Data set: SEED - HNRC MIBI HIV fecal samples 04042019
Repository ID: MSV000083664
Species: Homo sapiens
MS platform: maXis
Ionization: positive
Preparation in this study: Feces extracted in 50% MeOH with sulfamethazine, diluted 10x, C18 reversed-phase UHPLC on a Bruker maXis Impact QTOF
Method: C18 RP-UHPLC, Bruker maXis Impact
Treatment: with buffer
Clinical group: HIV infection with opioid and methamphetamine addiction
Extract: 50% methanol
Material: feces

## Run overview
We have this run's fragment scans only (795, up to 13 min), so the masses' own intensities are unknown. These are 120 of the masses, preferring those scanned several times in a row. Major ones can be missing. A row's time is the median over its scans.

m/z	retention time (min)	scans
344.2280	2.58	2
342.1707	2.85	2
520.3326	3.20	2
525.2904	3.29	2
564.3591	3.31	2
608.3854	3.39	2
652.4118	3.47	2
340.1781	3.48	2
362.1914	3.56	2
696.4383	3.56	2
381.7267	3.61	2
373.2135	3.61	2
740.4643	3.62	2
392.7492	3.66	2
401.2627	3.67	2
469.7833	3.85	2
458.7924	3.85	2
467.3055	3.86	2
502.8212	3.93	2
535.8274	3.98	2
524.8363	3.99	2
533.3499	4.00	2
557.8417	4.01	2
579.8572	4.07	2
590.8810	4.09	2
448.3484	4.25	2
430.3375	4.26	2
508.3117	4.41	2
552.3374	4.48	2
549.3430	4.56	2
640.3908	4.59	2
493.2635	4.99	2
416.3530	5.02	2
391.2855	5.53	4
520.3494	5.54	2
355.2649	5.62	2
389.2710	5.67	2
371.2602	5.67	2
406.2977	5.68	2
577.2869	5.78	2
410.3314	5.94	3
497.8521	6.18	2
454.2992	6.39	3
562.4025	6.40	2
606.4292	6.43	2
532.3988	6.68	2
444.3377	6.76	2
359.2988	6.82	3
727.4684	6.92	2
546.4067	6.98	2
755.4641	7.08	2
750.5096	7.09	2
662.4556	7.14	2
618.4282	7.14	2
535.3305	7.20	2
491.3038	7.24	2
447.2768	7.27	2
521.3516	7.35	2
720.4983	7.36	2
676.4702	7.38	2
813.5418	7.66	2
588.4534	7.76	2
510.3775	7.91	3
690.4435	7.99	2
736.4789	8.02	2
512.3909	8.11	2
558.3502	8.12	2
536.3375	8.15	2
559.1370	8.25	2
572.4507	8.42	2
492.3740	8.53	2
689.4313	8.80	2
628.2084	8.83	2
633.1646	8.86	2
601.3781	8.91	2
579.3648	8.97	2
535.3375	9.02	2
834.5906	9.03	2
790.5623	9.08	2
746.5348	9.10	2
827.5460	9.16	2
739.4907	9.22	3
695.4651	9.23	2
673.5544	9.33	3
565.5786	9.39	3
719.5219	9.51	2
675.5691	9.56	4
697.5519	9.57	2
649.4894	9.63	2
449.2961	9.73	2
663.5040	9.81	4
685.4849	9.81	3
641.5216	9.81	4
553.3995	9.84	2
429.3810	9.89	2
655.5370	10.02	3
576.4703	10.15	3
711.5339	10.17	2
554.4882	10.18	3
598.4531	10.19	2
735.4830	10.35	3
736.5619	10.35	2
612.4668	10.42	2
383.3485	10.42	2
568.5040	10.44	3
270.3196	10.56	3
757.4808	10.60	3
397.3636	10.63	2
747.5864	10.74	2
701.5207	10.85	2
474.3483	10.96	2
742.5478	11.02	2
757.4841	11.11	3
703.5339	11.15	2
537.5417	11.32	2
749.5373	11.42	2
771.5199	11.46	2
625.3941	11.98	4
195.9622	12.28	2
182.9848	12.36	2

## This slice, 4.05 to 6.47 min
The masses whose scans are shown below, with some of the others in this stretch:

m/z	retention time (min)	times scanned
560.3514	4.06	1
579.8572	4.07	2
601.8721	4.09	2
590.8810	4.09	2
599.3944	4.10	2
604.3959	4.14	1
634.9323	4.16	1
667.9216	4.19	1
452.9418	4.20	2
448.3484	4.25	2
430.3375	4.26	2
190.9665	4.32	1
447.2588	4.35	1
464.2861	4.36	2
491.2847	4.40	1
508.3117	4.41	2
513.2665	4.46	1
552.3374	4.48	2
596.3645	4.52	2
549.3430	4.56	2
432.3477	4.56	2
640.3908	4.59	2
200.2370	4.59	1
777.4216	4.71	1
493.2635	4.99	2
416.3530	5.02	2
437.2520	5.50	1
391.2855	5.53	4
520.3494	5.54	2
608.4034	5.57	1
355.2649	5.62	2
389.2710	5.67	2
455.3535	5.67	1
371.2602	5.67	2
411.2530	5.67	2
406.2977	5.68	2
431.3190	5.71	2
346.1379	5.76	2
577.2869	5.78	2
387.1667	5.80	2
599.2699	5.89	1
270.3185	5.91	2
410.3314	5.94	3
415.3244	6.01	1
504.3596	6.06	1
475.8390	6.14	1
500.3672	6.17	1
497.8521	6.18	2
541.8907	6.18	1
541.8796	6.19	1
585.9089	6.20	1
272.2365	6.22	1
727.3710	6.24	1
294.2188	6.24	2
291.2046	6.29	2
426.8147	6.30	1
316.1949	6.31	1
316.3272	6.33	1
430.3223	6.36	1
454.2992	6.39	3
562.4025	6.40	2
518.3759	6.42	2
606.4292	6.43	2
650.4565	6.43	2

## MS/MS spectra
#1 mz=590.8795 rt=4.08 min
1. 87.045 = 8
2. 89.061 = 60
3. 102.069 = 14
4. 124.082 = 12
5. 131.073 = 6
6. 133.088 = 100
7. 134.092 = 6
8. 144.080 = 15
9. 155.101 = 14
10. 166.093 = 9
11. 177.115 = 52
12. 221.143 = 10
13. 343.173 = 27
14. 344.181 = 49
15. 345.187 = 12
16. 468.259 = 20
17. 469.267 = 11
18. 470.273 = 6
Small ions: 87.045 C4H7O2+.

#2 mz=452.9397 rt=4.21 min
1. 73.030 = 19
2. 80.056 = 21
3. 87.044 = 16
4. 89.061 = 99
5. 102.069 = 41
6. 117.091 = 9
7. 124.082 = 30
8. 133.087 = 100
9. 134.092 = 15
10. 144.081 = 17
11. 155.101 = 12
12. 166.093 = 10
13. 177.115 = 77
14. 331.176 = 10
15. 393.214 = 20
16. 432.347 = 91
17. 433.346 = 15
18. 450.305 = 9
Small ions: 144.081 C10H10N+, 87.044 C4H7O2+.

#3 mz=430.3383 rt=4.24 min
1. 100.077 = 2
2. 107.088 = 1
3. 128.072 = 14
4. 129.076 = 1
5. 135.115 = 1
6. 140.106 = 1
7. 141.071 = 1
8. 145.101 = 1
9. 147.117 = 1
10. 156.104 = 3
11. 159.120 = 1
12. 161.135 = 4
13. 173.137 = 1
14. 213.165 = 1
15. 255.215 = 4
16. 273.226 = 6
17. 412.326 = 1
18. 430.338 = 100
Small ions: 147.117 C11H15+, 141.071 C11H9+.

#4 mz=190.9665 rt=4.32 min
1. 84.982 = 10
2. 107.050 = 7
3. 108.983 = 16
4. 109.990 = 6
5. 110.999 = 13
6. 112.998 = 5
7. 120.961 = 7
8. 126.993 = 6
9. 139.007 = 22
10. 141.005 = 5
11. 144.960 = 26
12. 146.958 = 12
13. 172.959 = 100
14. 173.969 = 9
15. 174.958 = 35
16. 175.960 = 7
C7H5Cl2O2+; most likely C7H4Cl2O2 as [M+H]+. No structure assigned.

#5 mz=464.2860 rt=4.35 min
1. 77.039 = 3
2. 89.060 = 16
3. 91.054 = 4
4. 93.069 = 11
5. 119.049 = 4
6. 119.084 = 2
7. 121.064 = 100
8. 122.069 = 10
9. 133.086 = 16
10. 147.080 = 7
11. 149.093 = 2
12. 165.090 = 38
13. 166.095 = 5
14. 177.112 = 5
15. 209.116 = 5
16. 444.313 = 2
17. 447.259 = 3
[M+NH4]+ of C22H38O9; best candidate, uncertain: OCCOCCOCCOCCOCCOCCOCCOCCOc1ccccc1. Likely class: Phenol ethers.
Chance of each structure for C22H38O9 [M+NH4]+:
  OCCOCCOCCOCCOCCOCCOCCOCCOc1ccccc1 66%
  not listed 34%
Assigned peaks:
  89.060 C4H9O2+
  93.069 C7H9+
  121.064 C8H9O+
  133.086 C6H13O3+
  147.080 C10H11O+
  165.090 C10H13O2+
  177.112 C8H17O4+
  209.116 C12H17O3+

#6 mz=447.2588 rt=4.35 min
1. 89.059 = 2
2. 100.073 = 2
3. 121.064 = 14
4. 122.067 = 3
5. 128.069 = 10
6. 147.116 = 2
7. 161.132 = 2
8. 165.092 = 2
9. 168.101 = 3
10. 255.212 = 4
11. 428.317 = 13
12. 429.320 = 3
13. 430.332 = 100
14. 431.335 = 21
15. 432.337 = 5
Elutes with scan 5, and together they fit one molecule, C22H38O9, as [M+NH4]+ there and [M+H]+ here. The ion is then C22H39O9+.

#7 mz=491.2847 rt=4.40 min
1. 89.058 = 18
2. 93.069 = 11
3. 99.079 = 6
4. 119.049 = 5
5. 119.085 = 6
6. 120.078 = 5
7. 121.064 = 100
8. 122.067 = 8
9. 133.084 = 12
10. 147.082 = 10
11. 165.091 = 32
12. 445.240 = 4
[M+H]+ of C24H42O10, probably OCCOCCOCCOCCOCCOCCOCCOCCOCCOc1ccccc1.
Chance of each structure for C24H42O10 [M+H]+:
  OCCOCCOCCOCCOCCOCCOCCOCCOCCOc1ccccc1 72%
  not listed 28%
Assigned peaks:
  89.058 C4H9O2+
  93.069 C7H9+
  119.049 C8H7O+
  119.085 C9H11+
  121.064 C8H9O+
  165.091 C10H13O2+

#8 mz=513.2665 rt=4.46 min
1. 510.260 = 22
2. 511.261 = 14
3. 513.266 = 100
Comes out with scan 7, and the two masses fit one molecule, C24H42O10, as [M+H]+ there and [M+Na]+ here. So this ion is probably C24H42NaO10+.

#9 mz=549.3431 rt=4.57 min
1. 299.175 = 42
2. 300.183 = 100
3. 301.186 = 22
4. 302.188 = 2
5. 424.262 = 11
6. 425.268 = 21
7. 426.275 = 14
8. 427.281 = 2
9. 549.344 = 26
C32H45N4O4+; most likely C32H44N4O4 as [M+H]+. No structure assigned. Likely class: Tetrapyrroles and derivatives. This scan alone may not settle the call.
Assigned peaks:
  299.175 C18H23N2O2+
  300.183 C18H24N2O2+•
  425.268 C27H37O4+
  549.344 C32H45N4O4+ precursor

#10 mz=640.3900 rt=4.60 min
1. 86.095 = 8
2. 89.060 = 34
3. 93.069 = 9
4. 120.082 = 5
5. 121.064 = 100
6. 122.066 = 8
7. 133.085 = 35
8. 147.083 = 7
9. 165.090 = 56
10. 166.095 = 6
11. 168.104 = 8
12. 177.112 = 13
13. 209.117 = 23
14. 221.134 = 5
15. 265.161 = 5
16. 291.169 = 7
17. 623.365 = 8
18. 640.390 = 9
[M+NH4]+ of C30H54O13, probably OCCOCCOCCOCCOCCOCCOCCOCCOCCOCCOCCOCCOc1ccccc1. Likely class: Phenol ethers.
Chance of each structure for C30H54O13 [M+NH4]+:
  OCCOCCOCCOCCOCCOCCOCCOCCOCCOCCOCCOCCOc1ccccc1 73%
  not listed 27%
Assigned peaks:
  89.060 C4H9O2+
  93.069 C7H9+
  121.064 C8H9O+
  133.085 C6H13O3+
  165.090 C10H13O2+
  177.112 C8H17O4+
  209.117 C12H17O3+
  623.365 C30H55O13+ loss of NH3
  640.390 C30H58NO13+ precursor

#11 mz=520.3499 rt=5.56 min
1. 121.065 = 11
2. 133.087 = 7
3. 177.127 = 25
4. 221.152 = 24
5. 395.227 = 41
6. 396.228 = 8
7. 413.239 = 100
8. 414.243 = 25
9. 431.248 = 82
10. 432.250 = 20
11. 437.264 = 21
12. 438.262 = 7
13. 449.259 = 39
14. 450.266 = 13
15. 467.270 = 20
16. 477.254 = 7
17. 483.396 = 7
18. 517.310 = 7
Best ion formula, uncertain: C26H50NO9+.
Assigned peaks:
  121.065 C8H9O+
  177.127 C12H17O+
  221.152 C14H21O2+
  395.227 C18H35O9+
  431.248 C21H37NO8+•
  450.266 C21H40NO9+ loss of C5H10

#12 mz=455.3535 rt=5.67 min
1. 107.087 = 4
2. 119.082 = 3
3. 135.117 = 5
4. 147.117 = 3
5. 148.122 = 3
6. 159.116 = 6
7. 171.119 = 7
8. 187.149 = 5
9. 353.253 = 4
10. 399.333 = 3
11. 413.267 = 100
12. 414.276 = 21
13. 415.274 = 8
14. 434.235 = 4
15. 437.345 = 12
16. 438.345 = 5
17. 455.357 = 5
Best ion formula, uncertain: C30H47O3+. This scan alone may not settle the call. Much of the strong signal is not assigned to this ion.

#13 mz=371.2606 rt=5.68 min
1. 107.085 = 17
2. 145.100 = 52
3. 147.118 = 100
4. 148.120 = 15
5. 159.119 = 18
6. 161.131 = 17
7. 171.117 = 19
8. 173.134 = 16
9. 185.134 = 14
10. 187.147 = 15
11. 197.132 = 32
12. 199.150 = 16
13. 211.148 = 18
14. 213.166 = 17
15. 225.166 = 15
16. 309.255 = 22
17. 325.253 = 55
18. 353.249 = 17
Ion formula C24H35O3+; adduct and structure open.
Chance of each structure for C24H34O3 [M+H]+:
  CC(CCC(=O)O)C1CCC2C3C=CC4C=CCCC4(C)C3CC(=O)C12C (in silico) 10%
  3-Oxo-5beta-chola-8(14),11-dien-24-oic Acid, CC(CCC(=O)O)C1CCC2=C3CCC4CC(=O)CCC4(C)C3C=CC21C 4%
  not listed 86%
Assigned peaks:
  107.085 C8H11+
  145.100 C11H13+
  171.117 C13H15+
  187.147 C14H19+
  197.132 C15H17+
  211.148 C16H19+
  309.255 C23H33+ loss of CH2O3
  325.253 C23H33O+ loss of CH2O2
  353.249 C24H33O2+ loss of H2O

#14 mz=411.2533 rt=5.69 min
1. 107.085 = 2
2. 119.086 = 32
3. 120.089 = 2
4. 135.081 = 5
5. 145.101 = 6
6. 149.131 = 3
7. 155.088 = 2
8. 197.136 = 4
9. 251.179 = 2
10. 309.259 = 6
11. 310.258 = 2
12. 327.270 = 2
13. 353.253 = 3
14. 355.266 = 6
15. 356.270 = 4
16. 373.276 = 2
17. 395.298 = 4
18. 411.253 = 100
[M+Na]+ of C24H36O4; best candidate, uncertain: 3,12-Diketocholanic acid, CC(CCC(=O)O)C1CCC2C3CCC4CC(=O)CCC4(C)C3CC(=O)C12C.
Chance of each structure for C24H36O4 [M+Na]+:
  3,12-Diketocholanic acid, CC(CCC(=O)O)C1CCC2C3CCC4CC(=O)CCC4(C)C3CC(=O)C12C 53%
  3,7-Diketocholanic acid, CC(CCC(=O)O)C1CCC2C3C(=O)CC4CC(=O)CCC4(C)C3CCC12C 11%
  3,6-Diketocholanic acid, CC(CCC(=O)O)C1CCC2C3CC(=O)C4CC(=O)CCC4(C)C3CCC12C 9%
  not listed 27%
Assigned peaks:
  107.085 C8H11+
  119.086 C9H11+
  135.081 C9H11O+
  145.101 C11H13+
  251.179 C19H23+
  309.259 C23H33+
  327.270 C23H35O+ loss of CHNaO3
  411.253 C24H36NaO4+ precursor

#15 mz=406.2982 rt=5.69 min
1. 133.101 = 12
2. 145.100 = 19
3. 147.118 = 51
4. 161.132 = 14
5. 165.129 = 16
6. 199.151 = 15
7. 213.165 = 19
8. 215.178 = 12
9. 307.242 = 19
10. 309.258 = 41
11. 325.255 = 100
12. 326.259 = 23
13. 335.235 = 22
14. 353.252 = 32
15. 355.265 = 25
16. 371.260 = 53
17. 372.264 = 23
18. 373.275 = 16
Elutes with scan 14, and together they fit one molecule, C24H36O4, as [M+Na]+ there and [M+NH4]+ here. The ion is then C24H40NO4+.
Chance of each structure:
  3,12-Diketocholanic acid, CC(CCC(=O)O)C1CCC2C3CCC4CC(=O)CCC4(C)C3CC(=O)C12C as [M+NH4]+ 49%
  CC(CCC(N)=O)C1CCC2C3C(O)CC4CC(O)CCC4(C)C3CC(=O)C12C as [M+H]+ 4%
  7,12-Dioxo-5beta-cholan-24-oic acid, CC(CCC(=O)O)C1CCC2C3C(=O)CC4CCCCC4(C)C3CC(=O)C12C as [M+NH4]+ 3%
  not listed 44%
Assigned peaks:
  133.101 C10H13+
  147.118 C11H15+
  161.132 C12H17+
  213.165 C16H21+
  215.178 C16H23+
  307.242 C23H31+
  309.258 C23H33+
  335.235 C24H31O+
  371.260 C24H35O3+ loss of H2O + NH3

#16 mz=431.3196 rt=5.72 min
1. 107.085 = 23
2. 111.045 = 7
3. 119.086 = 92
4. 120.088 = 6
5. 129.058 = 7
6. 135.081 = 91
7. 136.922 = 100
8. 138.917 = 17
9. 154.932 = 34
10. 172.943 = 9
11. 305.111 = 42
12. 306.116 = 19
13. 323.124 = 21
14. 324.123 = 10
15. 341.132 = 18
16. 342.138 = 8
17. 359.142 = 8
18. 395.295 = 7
Best ion formula, uncertain: C27H43O4+. This scan alone may not settle the call. Much of the strong signal is not assigned to this ion.

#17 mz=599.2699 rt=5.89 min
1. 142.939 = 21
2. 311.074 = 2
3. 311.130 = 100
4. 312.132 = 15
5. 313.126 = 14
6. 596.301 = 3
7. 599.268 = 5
Ranked ion formulas (unconfirmed): C28H48NaO8S2+ 0.13.

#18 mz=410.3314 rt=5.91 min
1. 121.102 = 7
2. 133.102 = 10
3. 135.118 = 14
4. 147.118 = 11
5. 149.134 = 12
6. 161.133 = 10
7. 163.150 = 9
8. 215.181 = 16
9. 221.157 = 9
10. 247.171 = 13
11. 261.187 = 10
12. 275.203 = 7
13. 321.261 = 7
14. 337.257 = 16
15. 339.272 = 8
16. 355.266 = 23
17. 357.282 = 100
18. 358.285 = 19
Small ions: 161.133 C12H17+, 133.102 C10H13+.

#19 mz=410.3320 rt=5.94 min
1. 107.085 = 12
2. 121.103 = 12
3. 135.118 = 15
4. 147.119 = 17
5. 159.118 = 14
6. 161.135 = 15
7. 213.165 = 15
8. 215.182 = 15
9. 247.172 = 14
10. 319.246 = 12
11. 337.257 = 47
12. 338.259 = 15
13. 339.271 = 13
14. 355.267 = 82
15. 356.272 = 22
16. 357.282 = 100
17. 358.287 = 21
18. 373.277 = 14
Small ions: 107.085 C8H11+.

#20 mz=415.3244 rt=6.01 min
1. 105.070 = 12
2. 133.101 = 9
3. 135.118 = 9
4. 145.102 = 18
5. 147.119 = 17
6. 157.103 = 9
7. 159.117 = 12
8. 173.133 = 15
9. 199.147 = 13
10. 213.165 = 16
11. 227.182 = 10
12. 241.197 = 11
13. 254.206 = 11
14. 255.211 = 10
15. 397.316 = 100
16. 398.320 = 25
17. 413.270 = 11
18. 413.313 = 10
Best ion formula, uncertain: C27H43O3+. Possibly formed in the source.

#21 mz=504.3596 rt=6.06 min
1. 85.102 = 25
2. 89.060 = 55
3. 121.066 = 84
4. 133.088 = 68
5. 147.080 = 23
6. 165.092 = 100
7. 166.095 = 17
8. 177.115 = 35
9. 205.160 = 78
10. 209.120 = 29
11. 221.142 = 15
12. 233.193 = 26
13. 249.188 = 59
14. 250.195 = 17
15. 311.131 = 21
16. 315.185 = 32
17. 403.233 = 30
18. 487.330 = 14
Neutral losses: NH3 to 487.330. Small ions: 89.060 C4H9O2+, 85.102 C6H13+. Often a marker: 89.060 (polyethylene glycol unit); isomers are possible.

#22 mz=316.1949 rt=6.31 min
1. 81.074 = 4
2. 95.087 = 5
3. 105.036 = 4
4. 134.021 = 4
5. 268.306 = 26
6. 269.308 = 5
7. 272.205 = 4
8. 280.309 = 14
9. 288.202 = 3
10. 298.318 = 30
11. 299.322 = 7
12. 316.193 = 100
Neutral losses: CO2 to 272.205. Small ions: 95.087 C7H11+.

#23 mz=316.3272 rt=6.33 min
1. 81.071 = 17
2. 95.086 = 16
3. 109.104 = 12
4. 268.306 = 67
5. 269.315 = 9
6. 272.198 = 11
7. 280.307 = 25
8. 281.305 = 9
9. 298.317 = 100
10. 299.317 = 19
Neutral losses: H2O to 298.317, 2 H2O to 280.307. Small ions: 95.086 C7H11+.

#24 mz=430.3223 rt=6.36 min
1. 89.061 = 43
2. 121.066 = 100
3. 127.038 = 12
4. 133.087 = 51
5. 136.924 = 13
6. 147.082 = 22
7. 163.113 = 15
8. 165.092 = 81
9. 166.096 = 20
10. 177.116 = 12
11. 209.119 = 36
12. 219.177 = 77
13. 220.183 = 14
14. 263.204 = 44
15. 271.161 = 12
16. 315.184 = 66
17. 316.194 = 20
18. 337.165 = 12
Small ions: 89.061 C4H9O2+. Often a marker: 89.061 (polyethylene glycol unit); isomers are possible.

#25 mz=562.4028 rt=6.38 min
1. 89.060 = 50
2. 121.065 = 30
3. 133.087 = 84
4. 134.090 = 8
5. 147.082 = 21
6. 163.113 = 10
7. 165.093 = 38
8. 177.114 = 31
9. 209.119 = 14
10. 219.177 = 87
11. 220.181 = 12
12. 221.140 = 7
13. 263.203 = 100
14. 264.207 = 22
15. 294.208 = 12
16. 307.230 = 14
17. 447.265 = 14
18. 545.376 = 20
Neutral losses: NH3 to 545.376. Small ions: 121.065 C8H9O+, 89.060 C4H9O2+. Often a marker: 89.060 (polyethylene glycol unit); isomers are possible.

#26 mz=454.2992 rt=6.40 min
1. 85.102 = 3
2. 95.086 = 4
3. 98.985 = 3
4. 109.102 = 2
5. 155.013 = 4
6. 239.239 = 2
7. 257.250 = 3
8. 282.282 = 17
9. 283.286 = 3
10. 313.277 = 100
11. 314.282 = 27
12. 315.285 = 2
Ion formula C22H42N2NaO6+; adduct and structure open. The selected precursor is its M+1 isotope peak.

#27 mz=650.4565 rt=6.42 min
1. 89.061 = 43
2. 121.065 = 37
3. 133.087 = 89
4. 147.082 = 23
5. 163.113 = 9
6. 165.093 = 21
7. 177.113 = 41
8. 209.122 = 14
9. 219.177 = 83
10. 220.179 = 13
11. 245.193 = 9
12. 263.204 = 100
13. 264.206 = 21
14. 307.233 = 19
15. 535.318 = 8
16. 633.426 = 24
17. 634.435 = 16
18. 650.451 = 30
Neutral losses: NH3 to 633.426. Small ions: 121.065 C8H9O+.

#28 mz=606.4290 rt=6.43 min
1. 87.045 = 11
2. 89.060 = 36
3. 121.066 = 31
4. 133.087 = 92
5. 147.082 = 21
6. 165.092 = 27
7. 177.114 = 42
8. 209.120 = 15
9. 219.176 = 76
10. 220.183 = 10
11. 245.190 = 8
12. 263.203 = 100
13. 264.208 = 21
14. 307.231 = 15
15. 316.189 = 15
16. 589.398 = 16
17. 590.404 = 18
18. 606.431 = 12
Neutral losses: NH3 to 589.398. Small ions: 89.060 C4H9O2+. Often a marker: 89.060 (polyethylene glycol unit); isomers are possible.

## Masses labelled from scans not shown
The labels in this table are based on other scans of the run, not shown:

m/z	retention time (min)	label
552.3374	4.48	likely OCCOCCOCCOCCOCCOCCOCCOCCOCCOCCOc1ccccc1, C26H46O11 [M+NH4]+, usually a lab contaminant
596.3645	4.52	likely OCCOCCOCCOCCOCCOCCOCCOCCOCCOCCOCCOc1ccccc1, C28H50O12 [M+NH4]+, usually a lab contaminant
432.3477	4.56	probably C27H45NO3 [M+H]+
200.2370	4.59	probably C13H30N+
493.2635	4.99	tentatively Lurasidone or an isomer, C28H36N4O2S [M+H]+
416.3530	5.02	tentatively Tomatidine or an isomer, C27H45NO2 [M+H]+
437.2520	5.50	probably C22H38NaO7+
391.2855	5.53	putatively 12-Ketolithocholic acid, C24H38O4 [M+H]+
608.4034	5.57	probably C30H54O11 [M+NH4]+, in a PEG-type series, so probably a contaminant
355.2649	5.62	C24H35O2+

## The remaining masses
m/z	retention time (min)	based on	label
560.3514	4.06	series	likely a PEG-type polymer or detergent, one of a series with steps of C2H4O
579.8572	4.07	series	likely a PEG-type polymer or detergent, one of a series with steps of C2H4O
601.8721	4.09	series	likely a PEG-type polymer or detergent, one of a series with steps of C2H4O
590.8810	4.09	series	likely a PEG-type polymer or detergent, one of a series with steps of C2H4O
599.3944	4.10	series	likely a PEG-type polymer or detergent, one of a series with steps of C2H4O
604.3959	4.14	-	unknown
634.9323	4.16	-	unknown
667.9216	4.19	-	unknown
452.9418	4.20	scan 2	unknown
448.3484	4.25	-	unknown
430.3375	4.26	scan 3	unknown
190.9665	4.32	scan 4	probably C7H4Cl2O2 [M+H]+
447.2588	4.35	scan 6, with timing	probably [M+H]+ of the molecule that gives 464.2861 (tentatively OCCOCCOCCOCCOCCOCCOCCOCCOc1ccccc1), usually a lab contaminant
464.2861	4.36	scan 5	tentatively OCCOCCOCCOCCOCCOCCOCCOCCOc1ccccc1, C22H38O9 [M+NH4]+, usually a lab contaminant
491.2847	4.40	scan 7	likely OCCOCCOCCOCCOCCOCCOCCOCCOCCOc1ccccc1, C24H42O10 [M+H]+, usually a lab contaminant
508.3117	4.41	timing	probably [M+NH4]+ of the molecule that gives 491.2847 (likely OCCOCCOCCOCCOCCOCCOCCOCCOCCOc1ccccc1), usually a lab contaminant
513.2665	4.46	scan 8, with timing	probably [M+Na]+ of the molecule that gives 491.2847 (likely OCCOCCOCCOCCOCCOCCOCCOCCOCCOc1ccccc1), usually a lab contaminant
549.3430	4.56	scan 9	probably C32H44N4O4 [M+H]+
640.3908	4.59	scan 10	likely OCCOCCOCCOCCOCCOCCOCCOCCOCCOCCOCCOCCOc1ccccc1, C30H54O13 [M+NH4]+, usually a lab contaminant
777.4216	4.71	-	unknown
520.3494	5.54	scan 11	tentatively C26H50NO9+, in a PEG-type series, so probably a contaminant
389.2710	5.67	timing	probably [M+H]+ of the molecule that gives 411.2530 (tentatively 3,12-Diketocholanic acid)
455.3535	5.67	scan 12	tentatively C30H47O3+ (the spectrum may be mixed)
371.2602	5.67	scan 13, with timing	probably [M+H-H2O]+ of the molecule that gives 411.2530 (tentatively 3,12-Diketocholanic acid)
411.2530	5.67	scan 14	tentatively 3,12-Diketocholanic acid, C24H36O4 [M+Na]+
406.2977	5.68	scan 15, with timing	probably [M+NH4]+ of the molecule that gives 411.2530 (tentatively 3,12-Diketocholanic acid)
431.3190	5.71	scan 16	tentatively C27H43O4+ (the spectrum may be mixed)
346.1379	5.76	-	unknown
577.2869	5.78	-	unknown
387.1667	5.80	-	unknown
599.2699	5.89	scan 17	unknown
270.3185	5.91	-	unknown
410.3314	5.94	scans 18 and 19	unknown
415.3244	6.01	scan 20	tentatively C27H43O3+
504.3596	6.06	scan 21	unknown
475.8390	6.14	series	likely a PEG-type polymer or detergent, one of a series with steps of C2H4O
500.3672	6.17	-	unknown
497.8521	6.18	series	likely a PEG-type polymer or detergent, one of a series with steps of C2H4O
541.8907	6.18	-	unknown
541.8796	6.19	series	likely a PEG-type polymer or detergent, one of a series with steps of C2H4O
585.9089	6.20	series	likely a PEG-type polymer or detergent, one of a series with steps of C2H4O
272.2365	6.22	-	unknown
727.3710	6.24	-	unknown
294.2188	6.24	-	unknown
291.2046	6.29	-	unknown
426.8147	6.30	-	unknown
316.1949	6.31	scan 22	unknown
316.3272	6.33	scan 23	unknown
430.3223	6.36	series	likely a PEG-type polymer or detergent, one of a series with steps of C2H4O
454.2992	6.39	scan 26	perhaps an isotope peak of C22H42N2NaO6+
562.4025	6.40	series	likely a PEG-type polymer or detergent, one of a series with steps of C2H4O
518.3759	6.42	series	likely a PEG-type polymer or detergent, one of a series with steps of C2H4O
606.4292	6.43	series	likely a PEG-type polymer or detergent, one of a series with steps of C2H4O
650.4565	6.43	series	likely a PEG-type polymer or detergent, one of a series with steps of C2H4O

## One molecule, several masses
- At 4.36 min, 2 masses probably come from one molecule, tentatively OCCOCCOCCOCCOCCOCCOCCOCCOc1ccccc1 (C22H38O9), usually a lab contaminant: 464.2861 [M+NH4]+ and 447.2588 [M+H]+.
- At 4.40 min, 3 masses probably come from one molecule, likely OCCOCCOCCOCCOCCOCCOCCOCCOCCOc1ccccc1 (C24H42O10), usually a lab contaminant: 491.2847 [M+H]+, 513.2665 [M+Na]+ and 508.3117 [M+NH4]+.
- At 5.67 min, 4 masses probably come from one molecule, tentatively 3,12-Diketocholanic acid (C24H36O4): 411.2530 [M+Na]+, 389.2710 [M+H]+, 406.2977 [M+NH4]+ and 371.2602 [M+H-H2O]+.